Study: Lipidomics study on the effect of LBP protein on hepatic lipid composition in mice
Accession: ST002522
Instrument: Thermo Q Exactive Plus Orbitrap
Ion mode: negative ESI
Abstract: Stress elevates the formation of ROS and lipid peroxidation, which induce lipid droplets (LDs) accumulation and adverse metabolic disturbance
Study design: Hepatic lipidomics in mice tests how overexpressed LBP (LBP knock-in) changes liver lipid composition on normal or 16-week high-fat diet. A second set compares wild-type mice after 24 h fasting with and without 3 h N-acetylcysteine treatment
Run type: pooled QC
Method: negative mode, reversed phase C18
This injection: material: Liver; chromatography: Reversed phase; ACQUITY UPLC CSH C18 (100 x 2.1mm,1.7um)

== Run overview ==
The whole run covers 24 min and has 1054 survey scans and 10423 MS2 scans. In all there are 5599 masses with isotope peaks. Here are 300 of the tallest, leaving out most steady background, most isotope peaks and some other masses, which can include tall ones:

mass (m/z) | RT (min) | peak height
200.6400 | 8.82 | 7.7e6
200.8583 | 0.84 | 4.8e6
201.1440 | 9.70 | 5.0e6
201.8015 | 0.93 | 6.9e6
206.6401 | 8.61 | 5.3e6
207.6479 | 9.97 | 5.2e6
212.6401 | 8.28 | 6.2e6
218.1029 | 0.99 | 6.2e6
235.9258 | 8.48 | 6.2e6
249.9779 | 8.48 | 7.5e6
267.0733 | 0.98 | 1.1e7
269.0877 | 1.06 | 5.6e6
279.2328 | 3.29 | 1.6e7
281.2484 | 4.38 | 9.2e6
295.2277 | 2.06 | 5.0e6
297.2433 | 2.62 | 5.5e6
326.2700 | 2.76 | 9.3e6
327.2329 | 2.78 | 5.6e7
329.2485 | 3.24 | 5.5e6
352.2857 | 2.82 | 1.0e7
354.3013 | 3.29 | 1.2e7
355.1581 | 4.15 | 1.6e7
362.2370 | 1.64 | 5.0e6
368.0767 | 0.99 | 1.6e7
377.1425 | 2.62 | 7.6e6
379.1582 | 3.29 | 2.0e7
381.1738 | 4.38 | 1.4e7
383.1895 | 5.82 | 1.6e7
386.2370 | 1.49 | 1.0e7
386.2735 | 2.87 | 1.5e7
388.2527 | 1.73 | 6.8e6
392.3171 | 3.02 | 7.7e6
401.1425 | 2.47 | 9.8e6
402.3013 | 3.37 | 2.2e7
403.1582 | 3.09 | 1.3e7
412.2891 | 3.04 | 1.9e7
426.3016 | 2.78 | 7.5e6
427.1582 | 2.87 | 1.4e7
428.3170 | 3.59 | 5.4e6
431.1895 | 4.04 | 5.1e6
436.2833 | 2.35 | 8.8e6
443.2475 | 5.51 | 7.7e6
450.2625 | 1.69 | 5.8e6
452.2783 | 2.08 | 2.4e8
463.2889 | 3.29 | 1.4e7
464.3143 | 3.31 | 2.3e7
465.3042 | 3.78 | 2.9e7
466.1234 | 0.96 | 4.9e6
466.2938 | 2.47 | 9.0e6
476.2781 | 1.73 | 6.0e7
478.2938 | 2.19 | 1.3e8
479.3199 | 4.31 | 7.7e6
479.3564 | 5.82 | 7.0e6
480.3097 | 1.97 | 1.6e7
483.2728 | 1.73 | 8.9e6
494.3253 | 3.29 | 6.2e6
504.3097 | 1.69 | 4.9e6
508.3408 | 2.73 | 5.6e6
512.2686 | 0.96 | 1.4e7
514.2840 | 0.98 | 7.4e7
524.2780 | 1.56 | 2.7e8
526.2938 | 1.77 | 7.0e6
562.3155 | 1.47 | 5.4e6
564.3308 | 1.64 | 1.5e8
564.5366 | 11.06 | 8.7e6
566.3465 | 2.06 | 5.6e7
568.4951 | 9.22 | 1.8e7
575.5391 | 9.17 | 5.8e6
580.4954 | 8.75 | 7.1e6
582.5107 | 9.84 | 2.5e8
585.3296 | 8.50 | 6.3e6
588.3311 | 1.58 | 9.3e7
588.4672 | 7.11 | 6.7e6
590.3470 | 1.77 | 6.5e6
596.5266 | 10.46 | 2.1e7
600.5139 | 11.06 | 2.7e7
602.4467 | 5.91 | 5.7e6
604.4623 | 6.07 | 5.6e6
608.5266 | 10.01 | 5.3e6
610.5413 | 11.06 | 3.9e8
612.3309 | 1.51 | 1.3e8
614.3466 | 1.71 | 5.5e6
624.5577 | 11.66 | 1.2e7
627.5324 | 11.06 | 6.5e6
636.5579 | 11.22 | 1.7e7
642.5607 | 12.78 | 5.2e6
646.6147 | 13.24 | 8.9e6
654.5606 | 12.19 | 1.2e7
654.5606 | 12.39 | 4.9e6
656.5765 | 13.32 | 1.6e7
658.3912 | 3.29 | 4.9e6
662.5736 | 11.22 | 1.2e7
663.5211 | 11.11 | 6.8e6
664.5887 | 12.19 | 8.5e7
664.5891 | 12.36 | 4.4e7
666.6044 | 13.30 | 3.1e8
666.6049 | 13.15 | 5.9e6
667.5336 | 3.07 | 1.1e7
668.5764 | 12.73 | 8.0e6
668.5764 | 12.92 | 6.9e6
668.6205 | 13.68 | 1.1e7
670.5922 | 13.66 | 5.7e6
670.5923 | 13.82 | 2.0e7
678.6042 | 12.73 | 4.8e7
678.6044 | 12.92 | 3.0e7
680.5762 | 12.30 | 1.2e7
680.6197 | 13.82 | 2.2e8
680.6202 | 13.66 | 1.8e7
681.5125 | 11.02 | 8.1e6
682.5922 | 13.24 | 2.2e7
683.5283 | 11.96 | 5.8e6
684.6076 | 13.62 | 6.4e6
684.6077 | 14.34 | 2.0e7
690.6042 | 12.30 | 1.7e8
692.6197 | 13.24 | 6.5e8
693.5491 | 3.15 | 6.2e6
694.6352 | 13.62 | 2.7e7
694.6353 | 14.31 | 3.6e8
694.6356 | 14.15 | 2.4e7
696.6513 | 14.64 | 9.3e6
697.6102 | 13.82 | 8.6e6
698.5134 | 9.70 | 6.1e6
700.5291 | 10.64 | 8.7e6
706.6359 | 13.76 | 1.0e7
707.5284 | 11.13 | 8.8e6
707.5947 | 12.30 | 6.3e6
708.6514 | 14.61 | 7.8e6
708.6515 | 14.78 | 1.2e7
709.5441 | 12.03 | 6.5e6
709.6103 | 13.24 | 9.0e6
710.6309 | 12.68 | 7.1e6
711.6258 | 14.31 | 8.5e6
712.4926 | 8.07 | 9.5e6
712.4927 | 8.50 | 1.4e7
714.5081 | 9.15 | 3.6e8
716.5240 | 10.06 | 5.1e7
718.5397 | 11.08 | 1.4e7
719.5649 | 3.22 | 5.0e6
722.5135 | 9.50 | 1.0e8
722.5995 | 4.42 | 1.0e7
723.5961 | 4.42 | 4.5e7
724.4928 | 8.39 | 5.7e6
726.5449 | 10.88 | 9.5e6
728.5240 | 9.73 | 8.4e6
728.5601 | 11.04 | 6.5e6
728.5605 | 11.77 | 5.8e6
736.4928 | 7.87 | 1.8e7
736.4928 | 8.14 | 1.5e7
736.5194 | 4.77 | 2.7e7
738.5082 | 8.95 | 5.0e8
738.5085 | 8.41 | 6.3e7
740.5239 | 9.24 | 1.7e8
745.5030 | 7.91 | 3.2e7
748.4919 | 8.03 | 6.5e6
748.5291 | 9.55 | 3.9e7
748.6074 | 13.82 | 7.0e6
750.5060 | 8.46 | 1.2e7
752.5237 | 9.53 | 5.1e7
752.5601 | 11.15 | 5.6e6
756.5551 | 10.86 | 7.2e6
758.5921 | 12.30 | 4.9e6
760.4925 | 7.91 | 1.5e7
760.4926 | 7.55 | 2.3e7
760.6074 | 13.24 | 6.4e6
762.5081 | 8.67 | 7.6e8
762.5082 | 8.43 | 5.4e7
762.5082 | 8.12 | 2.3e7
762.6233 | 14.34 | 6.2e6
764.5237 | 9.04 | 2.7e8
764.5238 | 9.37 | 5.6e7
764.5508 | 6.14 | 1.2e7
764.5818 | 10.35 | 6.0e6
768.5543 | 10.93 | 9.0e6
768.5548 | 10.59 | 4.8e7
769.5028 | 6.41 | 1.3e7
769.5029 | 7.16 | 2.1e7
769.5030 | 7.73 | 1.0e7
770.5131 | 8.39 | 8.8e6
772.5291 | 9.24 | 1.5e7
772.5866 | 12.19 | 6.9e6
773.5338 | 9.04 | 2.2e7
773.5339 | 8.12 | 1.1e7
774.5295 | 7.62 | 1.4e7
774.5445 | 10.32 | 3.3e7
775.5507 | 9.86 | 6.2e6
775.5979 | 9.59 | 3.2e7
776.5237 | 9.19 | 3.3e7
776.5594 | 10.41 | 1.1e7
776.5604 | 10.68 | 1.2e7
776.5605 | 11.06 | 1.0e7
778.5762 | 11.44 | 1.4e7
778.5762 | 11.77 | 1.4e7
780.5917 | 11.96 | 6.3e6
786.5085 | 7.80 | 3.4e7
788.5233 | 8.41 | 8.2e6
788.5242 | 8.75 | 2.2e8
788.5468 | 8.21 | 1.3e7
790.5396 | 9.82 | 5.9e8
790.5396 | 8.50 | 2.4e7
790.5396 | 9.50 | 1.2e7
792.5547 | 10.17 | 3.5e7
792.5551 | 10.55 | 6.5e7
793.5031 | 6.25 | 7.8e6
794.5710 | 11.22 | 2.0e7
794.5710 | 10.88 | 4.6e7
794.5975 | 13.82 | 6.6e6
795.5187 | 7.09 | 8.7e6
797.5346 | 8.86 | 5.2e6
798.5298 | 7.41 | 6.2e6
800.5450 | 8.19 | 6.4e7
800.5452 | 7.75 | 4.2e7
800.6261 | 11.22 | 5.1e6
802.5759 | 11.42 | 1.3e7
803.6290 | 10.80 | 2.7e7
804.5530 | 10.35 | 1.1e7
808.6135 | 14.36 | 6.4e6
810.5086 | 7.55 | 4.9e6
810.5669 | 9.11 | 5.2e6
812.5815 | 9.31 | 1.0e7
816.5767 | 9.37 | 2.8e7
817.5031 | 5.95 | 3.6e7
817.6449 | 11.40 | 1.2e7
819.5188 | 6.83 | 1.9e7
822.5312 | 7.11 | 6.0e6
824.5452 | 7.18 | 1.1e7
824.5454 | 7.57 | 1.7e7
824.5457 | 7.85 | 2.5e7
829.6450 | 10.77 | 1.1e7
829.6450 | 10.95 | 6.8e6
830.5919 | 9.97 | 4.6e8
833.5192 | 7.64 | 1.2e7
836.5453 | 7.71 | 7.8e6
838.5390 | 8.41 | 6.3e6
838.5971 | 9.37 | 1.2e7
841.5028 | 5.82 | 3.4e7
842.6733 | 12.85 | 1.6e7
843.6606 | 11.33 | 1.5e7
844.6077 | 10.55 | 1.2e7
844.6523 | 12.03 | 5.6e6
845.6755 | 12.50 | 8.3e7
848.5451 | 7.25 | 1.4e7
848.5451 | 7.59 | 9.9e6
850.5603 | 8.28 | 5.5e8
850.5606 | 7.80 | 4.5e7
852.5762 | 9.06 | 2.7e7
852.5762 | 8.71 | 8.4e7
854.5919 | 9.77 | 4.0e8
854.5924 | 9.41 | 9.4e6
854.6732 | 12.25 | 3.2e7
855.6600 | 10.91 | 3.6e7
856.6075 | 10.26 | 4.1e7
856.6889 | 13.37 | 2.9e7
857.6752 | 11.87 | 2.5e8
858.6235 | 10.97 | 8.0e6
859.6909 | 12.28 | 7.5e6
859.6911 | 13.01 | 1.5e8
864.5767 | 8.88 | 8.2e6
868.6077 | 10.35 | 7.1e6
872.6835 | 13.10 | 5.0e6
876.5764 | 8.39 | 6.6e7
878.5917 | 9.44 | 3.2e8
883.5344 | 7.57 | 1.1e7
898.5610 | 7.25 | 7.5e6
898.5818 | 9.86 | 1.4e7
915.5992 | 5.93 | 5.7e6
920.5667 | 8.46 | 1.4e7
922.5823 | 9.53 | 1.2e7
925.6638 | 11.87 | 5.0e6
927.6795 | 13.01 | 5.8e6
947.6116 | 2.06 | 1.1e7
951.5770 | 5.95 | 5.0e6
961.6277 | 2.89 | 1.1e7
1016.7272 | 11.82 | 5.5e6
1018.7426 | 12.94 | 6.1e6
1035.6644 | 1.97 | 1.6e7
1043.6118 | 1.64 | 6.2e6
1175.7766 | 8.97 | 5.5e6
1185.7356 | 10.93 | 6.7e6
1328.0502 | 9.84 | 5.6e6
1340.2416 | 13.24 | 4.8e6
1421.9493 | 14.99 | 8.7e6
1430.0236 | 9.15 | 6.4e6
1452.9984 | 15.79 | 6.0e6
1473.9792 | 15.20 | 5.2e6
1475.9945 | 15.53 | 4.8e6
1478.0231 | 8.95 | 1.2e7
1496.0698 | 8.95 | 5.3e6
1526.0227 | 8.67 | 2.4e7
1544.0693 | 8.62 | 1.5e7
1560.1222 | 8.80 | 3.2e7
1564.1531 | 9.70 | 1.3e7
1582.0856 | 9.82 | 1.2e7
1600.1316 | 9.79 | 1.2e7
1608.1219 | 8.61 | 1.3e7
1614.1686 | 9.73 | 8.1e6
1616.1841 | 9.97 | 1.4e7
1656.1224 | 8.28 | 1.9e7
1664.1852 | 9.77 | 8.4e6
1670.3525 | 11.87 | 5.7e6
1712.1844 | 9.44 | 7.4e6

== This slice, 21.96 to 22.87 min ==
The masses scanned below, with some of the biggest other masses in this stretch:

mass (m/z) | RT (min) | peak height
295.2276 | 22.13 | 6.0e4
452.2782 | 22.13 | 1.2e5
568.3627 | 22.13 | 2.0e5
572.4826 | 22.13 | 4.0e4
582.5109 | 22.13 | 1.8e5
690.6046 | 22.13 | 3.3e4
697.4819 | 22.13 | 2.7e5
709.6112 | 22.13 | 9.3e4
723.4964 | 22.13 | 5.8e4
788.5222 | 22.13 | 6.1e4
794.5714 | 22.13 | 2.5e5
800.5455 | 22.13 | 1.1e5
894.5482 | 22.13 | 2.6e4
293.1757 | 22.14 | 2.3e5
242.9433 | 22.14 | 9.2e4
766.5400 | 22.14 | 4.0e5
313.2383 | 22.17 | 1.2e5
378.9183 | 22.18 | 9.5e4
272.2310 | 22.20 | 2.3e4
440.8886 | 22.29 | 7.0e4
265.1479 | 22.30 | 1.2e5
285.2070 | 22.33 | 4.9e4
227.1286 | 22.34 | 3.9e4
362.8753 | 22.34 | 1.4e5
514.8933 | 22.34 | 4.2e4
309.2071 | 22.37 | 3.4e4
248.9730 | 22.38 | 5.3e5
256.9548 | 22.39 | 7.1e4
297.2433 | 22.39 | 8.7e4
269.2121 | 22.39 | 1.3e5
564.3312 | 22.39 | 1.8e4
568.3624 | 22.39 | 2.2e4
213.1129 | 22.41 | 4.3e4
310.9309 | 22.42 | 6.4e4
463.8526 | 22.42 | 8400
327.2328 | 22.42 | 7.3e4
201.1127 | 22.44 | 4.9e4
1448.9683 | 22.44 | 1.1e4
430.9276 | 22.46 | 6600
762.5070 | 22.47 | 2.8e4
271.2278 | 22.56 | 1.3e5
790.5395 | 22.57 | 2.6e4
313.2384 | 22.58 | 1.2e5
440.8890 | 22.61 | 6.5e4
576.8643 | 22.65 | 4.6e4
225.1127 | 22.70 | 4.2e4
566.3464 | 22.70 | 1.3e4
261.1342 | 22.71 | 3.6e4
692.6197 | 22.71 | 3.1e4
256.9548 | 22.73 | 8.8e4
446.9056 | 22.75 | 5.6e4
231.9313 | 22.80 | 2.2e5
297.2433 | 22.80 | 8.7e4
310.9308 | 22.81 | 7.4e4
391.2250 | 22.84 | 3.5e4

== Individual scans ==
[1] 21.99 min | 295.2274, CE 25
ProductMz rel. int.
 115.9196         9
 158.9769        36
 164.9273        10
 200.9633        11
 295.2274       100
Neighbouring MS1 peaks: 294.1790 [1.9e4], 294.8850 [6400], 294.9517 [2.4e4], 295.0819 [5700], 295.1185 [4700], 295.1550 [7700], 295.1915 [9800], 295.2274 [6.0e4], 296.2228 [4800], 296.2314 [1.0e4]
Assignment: Likely inorganic or metal-containing ion. Confidence 0.80.

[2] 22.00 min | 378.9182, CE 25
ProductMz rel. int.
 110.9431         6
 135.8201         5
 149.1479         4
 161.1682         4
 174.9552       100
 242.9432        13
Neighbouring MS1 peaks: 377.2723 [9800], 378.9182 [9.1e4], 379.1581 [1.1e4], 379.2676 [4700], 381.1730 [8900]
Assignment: Likely inorganic or metal-containing ion. This scan alone may not settle the call. Confidence 0.78.

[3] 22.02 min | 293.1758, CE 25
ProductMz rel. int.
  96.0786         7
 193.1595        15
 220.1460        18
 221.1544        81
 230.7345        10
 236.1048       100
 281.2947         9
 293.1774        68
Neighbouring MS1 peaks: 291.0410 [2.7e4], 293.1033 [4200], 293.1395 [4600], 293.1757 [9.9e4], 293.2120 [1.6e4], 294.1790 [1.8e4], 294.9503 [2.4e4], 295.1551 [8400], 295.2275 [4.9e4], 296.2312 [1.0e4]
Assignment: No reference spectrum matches. Ranked ion formulas (unconfirmed): C17H25O4- 0.89. Under C17H25O4-: assigned product ions: 221.1544 C14H21O2-, 193.1595 C13H21O-.

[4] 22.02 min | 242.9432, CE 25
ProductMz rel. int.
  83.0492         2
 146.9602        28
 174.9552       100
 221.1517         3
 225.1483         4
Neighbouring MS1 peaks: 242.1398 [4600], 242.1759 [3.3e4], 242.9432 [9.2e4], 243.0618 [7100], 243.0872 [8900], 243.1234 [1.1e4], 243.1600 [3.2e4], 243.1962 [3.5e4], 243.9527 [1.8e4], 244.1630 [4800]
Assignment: Likely inorganic or metal-containing ion. This scan alone may not settle the call. Confidence 0.78. The spectrum may be mixed.

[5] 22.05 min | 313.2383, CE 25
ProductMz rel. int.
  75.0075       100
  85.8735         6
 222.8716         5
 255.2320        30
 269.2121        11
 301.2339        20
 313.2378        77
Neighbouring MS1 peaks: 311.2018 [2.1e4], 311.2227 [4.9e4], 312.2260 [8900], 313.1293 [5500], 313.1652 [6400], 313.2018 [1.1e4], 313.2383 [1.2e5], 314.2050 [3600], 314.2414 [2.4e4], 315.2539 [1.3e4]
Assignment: C18H33O4-; most likely C18H34O4 as [M-H]-. No structure assigned.

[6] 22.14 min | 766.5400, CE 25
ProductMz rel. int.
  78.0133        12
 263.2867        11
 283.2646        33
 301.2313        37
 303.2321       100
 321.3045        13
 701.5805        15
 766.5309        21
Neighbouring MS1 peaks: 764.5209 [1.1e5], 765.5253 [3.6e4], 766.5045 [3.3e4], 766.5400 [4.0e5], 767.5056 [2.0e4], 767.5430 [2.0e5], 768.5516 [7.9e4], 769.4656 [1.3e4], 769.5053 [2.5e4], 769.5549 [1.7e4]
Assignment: C43H77NO8P-; most likely C43H78NO8P as [M-H]-. No structure assigned. Confidence 0.96. Likely class: Glycerophospholipids.
Peak formulas, by exact mass:
283.2646 C18H35O2-
303.2321 C20H31O2-
766.5309 C43H77NO8P- (precursor)

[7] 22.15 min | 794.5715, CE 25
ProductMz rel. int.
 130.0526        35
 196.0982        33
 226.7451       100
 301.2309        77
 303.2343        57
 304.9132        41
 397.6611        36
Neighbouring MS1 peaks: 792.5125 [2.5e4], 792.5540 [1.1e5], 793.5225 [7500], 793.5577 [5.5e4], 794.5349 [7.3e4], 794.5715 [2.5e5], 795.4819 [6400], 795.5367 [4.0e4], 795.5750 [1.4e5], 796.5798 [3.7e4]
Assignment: Ion formula probably C45H81NO8P-. Some main peaks are unassigned, so the spectrum may be mixed.

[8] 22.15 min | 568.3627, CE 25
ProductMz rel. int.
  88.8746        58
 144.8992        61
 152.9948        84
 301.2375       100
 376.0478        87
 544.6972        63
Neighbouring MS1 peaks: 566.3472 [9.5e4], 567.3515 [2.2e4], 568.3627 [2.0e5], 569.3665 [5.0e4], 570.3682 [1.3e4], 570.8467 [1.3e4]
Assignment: C27H55NO9P-; most likely C25H52NO7P as [M+CH3COO]-. No structure assigned. Some main peaks are unassigned, so the spectrum may be mixed.

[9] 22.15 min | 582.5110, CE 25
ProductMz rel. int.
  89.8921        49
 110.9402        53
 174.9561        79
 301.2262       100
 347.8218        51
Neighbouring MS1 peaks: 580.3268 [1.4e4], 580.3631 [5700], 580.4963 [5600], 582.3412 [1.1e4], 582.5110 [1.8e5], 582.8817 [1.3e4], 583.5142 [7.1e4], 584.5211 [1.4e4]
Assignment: Ion formula probably C35H68NO5-. Some main peaks are unassigned, so the spectrum may be mixed.

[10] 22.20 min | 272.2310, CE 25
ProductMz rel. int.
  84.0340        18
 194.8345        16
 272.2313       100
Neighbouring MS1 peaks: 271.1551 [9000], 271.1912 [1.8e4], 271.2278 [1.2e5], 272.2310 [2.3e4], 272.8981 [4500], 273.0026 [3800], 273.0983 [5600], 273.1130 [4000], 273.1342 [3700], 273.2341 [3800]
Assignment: Ion formula probably C16H31O3-. What was isolated is the M+1 isotope of that ion.

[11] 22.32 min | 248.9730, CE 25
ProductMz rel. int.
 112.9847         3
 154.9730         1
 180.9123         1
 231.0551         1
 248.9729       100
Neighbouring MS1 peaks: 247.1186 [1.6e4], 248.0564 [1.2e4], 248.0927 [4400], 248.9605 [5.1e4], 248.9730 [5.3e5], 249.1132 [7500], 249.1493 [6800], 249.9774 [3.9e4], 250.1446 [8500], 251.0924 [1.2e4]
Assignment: Likely inorganic or metal-containing ion. Confidence 0.65.

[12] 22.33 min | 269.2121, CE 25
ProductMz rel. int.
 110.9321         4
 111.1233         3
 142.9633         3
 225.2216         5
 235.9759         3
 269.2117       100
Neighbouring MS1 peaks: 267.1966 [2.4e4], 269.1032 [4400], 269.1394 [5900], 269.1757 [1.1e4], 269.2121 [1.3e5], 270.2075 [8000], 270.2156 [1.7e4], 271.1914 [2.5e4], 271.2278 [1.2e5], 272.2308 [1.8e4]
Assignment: Ion formula probably C16H29O3-.

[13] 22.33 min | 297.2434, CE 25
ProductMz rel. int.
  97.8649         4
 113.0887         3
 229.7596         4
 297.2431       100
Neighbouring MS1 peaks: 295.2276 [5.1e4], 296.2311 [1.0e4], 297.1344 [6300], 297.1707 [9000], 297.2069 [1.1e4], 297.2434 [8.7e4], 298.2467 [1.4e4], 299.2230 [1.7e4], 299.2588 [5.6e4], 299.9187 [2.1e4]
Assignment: Ion formula probably C18H33O3-.

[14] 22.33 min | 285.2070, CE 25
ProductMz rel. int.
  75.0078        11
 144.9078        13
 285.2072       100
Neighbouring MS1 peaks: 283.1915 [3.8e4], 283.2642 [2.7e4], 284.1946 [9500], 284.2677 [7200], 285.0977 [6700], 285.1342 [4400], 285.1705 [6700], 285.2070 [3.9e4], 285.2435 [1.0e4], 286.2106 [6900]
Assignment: Ion formula probably C16H29O4-. This scan alone may not settle the call.

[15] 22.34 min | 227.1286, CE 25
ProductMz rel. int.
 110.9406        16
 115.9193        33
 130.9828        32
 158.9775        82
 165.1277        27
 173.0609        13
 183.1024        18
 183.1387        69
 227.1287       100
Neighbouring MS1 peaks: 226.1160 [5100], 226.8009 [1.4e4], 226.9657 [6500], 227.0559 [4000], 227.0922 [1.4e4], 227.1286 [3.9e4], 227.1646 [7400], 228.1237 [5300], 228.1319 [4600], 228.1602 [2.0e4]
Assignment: Ion formula C12H19O4-; adduct and structure open. The spectrum may be mixed.

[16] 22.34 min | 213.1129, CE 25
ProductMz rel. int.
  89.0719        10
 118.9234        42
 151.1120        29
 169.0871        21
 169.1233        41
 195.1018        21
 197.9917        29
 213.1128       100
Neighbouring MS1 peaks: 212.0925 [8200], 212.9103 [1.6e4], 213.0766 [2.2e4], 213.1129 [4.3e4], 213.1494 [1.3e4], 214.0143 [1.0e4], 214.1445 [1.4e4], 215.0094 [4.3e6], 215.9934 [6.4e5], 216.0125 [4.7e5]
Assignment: Ion formula probably C11H17O4-. Confidence 0.80. The spectrum may be mixed.
Peak formulas, by exact mass:
151.1120 C10H15O-
169.0871 C9H13O3-
169.1233 C10H17O2-
195.1018 C11H15O3-
213.1128 C11H17O4- (precursor)

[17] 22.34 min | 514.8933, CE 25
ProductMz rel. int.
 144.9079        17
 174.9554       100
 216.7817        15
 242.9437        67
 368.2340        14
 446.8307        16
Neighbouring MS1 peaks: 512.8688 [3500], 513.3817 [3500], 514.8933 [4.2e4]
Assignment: Likely inorganic or metal-containing ion. Confidence 0.65.

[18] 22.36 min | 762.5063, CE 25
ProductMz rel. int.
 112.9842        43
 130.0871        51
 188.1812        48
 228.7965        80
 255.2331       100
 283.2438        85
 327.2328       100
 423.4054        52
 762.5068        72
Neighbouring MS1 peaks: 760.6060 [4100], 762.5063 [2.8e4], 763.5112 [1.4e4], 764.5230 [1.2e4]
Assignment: Likely the lipid PE 38:6 (C43H74NO8P, [M-H]-). This scan alone may not settle the call. Confidence 0.70.
Peak formulas, by exact mass:
130.0871 C6H12NO2-
255.2331 C16H31O2-
283.2438 C21H31-
327.2328 C22H31O2-
762.5068 C43H73NO8P- (precursor)

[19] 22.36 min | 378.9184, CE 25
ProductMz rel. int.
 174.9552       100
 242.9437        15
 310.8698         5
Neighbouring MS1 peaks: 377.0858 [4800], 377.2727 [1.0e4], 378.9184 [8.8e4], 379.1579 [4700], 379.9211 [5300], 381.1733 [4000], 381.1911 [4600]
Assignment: Likely inorganic or metal-containing ion. Confidence 0.80.

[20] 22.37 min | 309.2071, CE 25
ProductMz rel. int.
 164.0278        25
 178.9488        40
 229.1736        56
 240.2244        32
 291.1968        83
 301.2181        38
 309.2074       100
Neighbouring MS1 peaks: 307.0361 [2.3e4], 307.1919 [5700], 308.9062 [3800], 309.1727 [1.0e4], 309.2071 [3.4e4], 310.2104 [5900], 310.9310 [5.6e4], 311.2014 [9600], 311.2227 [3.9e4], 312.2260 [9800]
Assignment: Ion formula probably C18H29O4-.

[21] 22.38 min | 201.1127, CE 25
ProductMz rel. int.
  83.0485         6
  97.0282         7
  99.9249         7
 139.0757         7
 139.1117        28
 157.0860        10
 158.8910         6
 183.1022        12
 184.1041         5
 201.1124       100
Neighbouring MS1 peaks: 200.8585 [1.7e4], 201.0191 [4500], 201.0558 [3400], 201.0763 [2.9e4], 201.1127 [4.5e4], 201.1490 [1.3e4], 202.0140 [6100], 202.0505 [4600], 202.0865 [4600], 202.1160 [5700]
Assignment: Ion formula probably C10H17O4-. This scan alone may not settle the call. Confidence 0.89. The spectrum may be mixed.
Peak formulas, by exact mass:
139.0757 C8H11O2-
139.1117 C9H15O-
157.0860 C8H13O3-
183.1022 C10H15O3-
201.1124 C10H17O4- (precursor)

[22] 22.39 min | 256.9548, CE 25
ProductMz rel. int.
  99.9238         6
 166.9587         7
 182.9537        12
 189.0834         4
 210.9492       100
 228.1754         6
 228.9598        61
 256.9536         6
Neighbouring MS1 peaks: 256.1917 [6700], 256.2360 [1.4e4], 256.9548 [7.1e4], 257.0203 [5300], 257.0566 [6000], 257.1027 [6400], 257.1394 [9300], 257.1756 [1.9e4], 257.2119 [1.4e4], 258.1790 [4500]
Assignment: Likely inorganic or metal-containing ion. Confidence 0.80.

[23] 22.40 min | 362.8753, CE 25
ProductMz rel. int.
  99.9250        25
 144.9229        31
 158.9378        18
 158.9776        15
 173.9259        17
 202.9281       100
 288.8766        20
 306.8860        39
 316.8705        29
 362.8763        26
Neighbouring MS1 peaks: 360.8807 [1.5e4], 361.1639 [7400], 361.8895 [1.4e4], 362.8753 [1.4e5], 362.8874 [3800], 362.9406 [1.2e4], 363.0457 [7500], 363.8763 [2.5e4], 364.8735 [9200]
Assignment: Likely inorganic or metal-containing ion. Confidence 0.80.

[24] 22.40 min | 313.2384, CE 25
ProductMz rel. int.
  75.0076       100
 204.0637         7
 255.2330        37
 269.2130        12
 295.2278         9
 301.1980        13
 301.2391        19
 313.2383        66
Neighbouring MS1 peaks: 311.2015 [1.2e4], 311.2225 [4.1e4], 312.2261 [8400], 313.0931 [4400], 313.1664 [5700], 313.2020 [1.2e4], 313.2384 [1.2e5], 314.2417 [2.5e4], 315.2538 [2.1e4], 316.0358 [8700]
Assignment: C18H33O4-; most likely C18H34O4 as [M-H]-. No structure assigned.

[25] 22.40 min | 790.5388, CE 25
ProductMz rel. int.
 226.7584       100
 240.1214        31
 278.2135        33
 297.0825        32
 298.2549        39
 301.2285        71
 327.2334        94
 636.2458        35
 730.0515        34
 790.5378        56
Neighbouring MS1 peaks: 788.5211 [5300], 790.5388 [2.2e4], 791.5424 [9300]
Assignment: Ion formula probably C45H77NO8P-. This scan alone may not settle the call.

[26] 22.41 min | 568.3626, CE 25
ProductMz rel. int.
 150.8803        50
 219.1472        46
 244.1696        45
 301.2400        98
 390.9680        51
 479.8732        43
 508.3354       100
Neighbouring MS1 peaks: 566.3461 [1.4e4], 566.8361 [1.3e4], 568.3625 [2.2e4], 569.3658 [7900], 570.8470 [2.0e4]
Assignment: C27H55NO9P-; most likely C25H52NO7P as [M+CH3COO]-. No structure assigned. Some main peaks are unassigned, so the spectrum may be mixed.

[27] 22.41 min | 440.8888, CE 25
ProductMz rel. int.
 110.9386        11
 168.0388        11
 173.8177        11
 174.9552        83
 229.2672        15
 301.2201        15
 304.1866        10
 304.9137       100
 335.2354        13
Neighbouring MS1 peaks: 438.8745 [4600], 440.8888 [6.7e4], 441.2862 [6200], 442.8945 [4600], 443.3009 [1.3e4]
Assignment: Likely inorganic or metal-containing ion. This scan alone may not settle the call. Confidence 0.78.

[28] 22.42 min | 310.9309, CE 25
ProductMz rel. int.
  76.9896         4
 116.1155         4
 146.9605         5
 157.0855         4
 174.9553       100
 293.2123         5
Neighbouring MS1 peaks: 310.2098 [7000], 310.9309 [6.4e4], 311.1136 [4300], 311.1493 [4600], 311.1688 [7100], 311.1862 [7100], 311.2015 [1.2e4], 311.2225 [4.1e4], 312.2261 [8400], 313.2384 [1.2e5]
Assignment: Likely inorganic or metal-containing ion. Confidence 0.80. The spectrum may be mixed.

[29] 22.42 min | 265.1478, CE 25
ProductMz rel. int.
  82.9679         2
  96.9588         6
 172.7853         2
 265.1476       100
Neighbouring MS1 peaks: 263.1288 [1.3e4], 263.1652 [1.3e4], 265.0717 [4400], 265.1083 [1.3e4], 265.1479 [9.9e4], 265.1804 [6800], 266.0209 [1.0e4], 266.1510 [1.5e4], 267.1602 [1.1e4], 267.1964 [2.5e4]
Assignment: Ion formula probably C12H25O4S-.

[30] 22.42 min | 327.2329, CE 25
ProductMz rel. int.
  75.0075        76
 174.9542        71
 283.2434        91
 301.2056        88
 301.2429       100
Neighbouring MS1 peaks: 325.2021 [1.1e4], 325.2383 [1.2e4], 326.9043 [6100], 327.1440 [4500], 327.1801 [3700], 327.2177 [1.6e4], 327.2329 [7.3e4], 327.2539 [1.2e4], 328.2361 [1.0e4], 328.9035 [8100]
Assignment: Ion formula probably C22H31O2-. This scan alone may not settle the call. Some main peaks are unassigned, so the spectrum may be mixed.

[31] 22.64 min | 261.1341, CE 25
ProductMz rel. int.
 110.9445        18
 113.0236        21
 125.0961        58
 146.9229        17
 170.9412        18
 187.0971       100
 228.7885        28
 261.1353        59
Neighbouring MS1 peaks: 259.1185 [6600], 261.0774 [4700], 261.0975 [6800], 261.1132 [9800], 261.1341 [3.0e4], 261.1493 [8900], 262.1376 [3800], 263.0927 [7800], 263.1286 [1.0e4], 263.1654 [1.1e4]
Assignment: Ion formula probably C12H21O6-.

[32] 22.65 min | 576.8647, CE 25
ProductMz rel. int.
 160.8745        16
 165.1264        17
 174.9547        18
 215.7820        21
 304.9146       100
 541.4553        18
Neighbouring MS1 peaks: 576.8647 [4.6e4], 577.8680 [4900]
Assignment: Likely inorganic or metal-containing ion. Confidence 0.65.

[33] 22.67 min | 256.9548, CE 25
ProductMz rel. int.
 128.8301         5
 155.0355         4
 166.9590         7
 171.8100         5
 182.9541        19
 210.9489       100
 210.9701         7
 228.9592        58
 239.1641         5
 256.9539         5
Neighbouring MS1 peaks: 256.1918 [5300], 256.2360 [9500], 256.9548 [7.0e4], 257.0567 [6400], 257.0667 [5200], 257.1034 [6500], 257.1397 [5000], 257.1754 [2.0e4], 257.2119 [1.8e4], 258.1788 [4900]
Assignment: Likely inorganic or metal-containing ion. Confidence 0.80.

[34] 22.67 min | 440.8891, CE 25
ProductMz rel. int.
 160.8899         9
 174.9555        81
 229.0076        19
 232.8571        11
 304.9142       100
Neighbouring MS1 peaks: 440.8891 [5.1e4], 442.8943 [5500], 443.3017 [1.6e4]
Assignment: Likely inorganic or metal-containing ion. This scan alone may not settle the call. Confidence 0.78.

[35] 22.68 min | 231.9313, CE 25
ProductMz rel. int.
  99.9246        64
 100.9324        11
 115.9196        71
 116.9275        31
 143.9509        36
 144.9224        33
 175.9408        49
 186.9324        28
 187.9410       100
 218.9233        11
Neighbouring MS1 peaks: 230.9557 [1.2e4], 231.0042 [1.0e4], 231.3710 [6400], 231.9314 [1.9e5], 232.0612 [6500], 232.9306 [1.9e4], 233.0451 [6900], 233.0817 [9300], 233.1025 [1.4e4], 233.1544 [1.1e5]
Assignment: Likely inorganic or metal-containing ion. Confidence 0.80.

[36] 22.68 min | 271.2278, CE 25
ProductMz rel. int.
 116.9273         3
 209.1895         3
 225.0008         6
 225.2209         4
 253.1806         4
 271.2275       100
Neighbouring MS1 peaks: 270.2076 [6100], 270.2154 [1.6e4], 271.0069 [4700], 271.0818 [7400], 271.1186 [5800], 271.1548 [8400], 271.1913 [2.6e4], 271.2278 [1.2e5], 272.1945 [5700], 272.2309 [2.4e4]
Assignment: Ion formula C16H31O3-; adduct and structure open. This scan alone may not settle the call.

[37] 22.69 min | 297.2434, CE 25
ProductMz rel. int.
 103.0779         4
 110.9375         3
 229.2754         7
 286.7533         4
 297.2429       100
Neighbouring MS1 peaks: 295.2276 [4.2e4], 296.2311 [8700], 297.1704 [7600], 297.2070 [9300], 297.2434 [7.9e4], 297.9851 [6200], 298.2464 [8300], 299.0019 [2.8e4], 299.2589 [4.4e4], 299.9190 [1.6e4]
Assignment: Ion formula probably C18H33O3-.

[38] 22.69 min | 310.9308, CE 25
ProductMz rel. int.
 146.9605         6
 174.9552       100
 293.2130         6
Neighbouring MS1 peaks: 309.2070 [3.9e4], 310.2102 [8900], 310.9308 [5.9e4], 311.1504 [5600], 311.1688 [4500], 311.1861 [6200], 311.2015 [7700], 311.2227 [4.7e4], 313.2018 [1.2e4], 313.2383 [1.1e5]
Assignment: Likely inorganic or metal-containing ion. Confidence 0.80. The spectrum may be mixed.

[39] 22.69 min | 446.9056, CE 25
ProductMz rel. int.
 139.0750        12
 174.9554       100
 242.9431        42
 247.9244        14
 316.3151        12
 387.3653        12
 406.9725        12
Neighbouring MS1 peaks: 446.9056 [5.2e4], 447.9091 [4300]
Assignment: Likely inorganic or metal-containing ion. Confidence 0.65.

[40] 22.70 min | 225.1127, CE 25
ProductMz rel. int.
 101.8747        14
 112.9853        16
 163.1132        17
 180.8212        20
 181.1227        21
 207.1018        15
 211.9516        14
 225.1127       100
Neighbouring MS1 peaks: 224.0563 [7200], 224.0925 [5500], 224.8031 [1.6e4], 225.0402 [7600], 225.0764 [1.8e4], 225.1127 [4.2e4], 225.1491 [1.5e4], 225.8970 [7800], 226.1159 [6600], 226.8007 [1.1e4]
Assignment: Ion formula probably C12H17O4-. This scan alone may not settle the call. The spectrum may be mixed.

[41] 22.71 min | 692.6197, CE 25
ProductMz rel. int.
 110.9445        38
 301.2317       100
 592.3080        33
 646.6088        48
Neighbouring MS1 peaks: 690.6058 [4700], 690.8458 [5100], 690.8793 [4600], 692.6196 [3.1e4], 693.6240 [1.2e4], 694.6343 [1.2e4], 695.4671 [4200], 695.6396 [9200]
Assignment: Ion formula C43H82NO5-; adduct and structure open. Some main peaks are unassigned, so the spectrum may be mixed.

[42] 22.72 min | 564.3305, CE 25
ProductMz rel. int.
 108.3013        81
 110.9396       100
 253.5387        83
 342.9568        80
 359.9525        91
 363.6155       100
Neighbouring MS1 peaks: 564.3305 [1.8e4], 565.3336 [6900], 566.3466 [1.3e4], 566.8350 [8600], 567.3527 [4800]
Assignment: Ion formula C27H51NO9P-; adduct and structure open. This scan alone may not settle the call. Some main peaks are unassigned, so the spectrum may be mixed.

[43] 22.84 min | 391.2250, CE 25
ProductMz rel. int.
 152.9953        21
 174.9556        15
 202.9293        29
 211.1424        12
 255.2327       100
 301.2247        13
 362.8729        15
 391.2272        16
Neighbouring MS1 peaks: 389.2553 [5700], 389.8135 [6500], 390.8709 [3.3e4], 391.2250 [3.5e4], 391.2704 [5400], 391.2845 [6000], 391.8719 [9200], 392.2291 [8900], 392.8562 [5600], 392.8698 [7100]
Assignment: Ion formula probably C19H36O6P-. Possibly formed in the source. Confidence 0.60. The spectrum may be mixed.
Peak formulas, by exact mass:
152.9953 C3H6O5P-
255.2327 C16H31O2-
391.2272 C19H36O6P- (precursor)

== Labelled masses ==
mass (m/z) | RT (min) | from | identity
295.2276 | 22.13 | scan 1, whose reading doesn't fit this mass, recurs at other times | unknown (perhaps background, or a peak's tail)
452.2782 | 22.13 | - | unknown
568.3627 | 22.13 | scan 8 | probably C25H52NO7P [M+CH3COO]- (the spectrum may be mixed)
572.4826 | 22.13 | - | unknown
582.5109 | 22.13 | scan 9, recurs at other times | tentatively C35H68NO5- (the spectrum may be mixed) (perhaps background, or a peak's tail)
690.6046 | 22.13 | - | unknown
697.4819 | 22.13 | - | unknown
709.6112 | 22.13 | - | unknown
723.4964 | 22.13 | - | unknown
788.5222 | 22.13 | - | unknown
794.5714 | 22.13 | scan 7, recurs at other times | tentatively C45H81NO8P- (the spectrum may be mixed) (perhaps background, or a peak's tail)
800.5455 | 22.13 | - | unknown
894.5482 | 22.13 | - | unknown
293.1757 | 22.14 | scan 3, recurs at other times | unknown (perhaps background, or a peak's tail)
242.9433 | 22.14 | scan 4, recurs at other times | probably an inorganic or metal-containing ion (perhaps background, or a peak's tail)
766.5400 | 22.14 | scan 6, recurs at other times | probably C43H78NO8P [M-H]- (perhaps background, or a peak's tail)
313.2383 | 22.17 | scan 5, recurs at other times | probably C18H34O4 [M-H]- (perhaps background, or a peak's tail)
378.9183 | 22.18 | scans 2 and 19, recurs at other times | probably an inorganic or metal-containing ion (perhaps background, or a peak's tail)
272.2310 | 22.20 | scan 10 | perhaps an isotope peak of C16H31O3-
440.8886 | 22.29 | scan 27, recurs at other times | probably an inorganic or metal-containing ion (perhaps background, or a peak's tail)
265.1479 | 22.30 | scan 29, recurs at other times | tentatively C12H25O4S- (perhaps background, or a peak's tail)
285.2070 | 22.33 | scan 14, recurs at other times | tentatively C16H29O4- (perhaps background, or a peak's tail)
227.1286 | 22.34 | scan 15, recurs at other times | probably C12H19O4- (the spectrum may be mixed) (perhaps background, or a peak's tail)
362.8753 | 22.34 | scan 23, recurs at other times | probably an inorganic or metal-containing ion (perhaps background, or a peak's tail)
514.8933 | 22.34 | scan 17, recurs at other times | probably an inorganic or metal-containing ion (perhaps background, or a peak's tail)
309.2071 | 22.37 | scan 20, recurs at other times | tentatively C18H29O4- (perhaps background, or a peak's tail)
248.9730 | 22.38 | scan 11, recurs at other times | probably an inorganic or metal-containing ion (perhaps background, or a peak's tail)
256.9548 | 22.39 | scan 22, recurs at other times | probably an inorganic or metal-containing ion (perhaps background, or a peak's tail)
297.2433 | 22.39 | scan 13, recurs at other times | tentatively C18H33O3- (perhaps background, or a peak's tail)
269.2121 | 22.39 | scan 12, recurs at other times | tentatively C16H29O3- (perhaps background, or a peak's tail)
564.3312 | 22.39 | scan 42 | probably C27H51NO9P- (the spectrum may be mixed)
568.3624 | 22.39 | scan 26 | probably C25H52NO7P [M+CH3COO]- (the spectrum may be mixed)
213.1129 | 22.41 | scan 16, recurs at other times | tentatively C11H17O4- (the spectrum may be mixed) (perhaps background, or a peak's tail)
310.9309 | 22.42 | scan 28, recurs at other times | probably an inorganic or metal-containing ion (perhaps background, or a peak's tail)
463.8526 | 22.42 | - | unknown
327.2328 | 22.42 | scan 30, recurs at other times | tentatively C22H31O2- (the spectrum may be mixed) (perhaps background, or a peak's tail)
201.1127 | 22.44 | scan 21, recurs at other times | tentatively C10H17O4- (the spectrum may be mixed) (perhaps background, or a peak's tail)
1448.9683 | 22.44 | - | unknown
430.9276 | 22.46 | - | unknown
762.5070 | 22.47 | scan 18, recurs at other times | likely PE 38:6, C43H74NO8P [M-H]- (perhaps background, or a peak's tail)
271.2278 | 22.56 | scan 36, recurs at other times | probably C16H31O3- (perhaps background, or a peak's tail)
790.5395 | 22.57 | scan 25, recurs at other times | tentatively C45H77NO8P- (perhaps background, or a peak's tail)
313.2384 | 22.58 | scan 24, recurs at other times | probably C18H34O4 [M-H]- (perhaps background, or a peak's tail)
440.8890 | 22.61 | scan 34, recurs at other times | probably an inorganic or metal-containing ion (perhaps background, or a peak's tail)
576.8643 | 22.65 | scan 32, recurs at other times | probably an inorganic or metal-containing ion (perhaps background, or a peak's tail)
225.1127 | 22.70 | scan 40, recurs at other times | tentatively C12H17O4- (the spectrum may be mixed) (perhaps background, or a peak's tail)
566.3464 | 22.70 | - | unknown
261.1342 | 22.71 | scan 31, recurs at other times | tentatively C12H21O6- (perhaps background, or a peak's tail)
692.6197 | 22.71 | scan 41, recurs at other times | probably C43H82NO5- (the spectrum may be mixed) (perhaps background, or a peak's tail)
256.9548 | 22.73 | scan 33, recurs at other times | probably an inorganic or metal-containing ion (perhaps background, or a peak's tail)
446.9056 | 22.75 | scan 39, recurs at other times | probably an inorganic or metal-containing ion (perhaps background, or a peak's tail)
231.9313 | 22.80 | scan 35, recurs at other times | probably an inorganic or metal-containing ion (perhaps background, or a peak's tail)
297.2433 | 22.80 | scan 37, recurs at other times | tentatively C18H33O3- (perhaps background, or a peak's tail)
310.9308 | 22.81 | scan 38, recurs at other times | probably an inorganic or metal-containing ion (perhaps background, or a peak's tail)
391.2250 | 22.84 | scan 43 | tentatively C19H36O6P- (the spectrum may be mixed)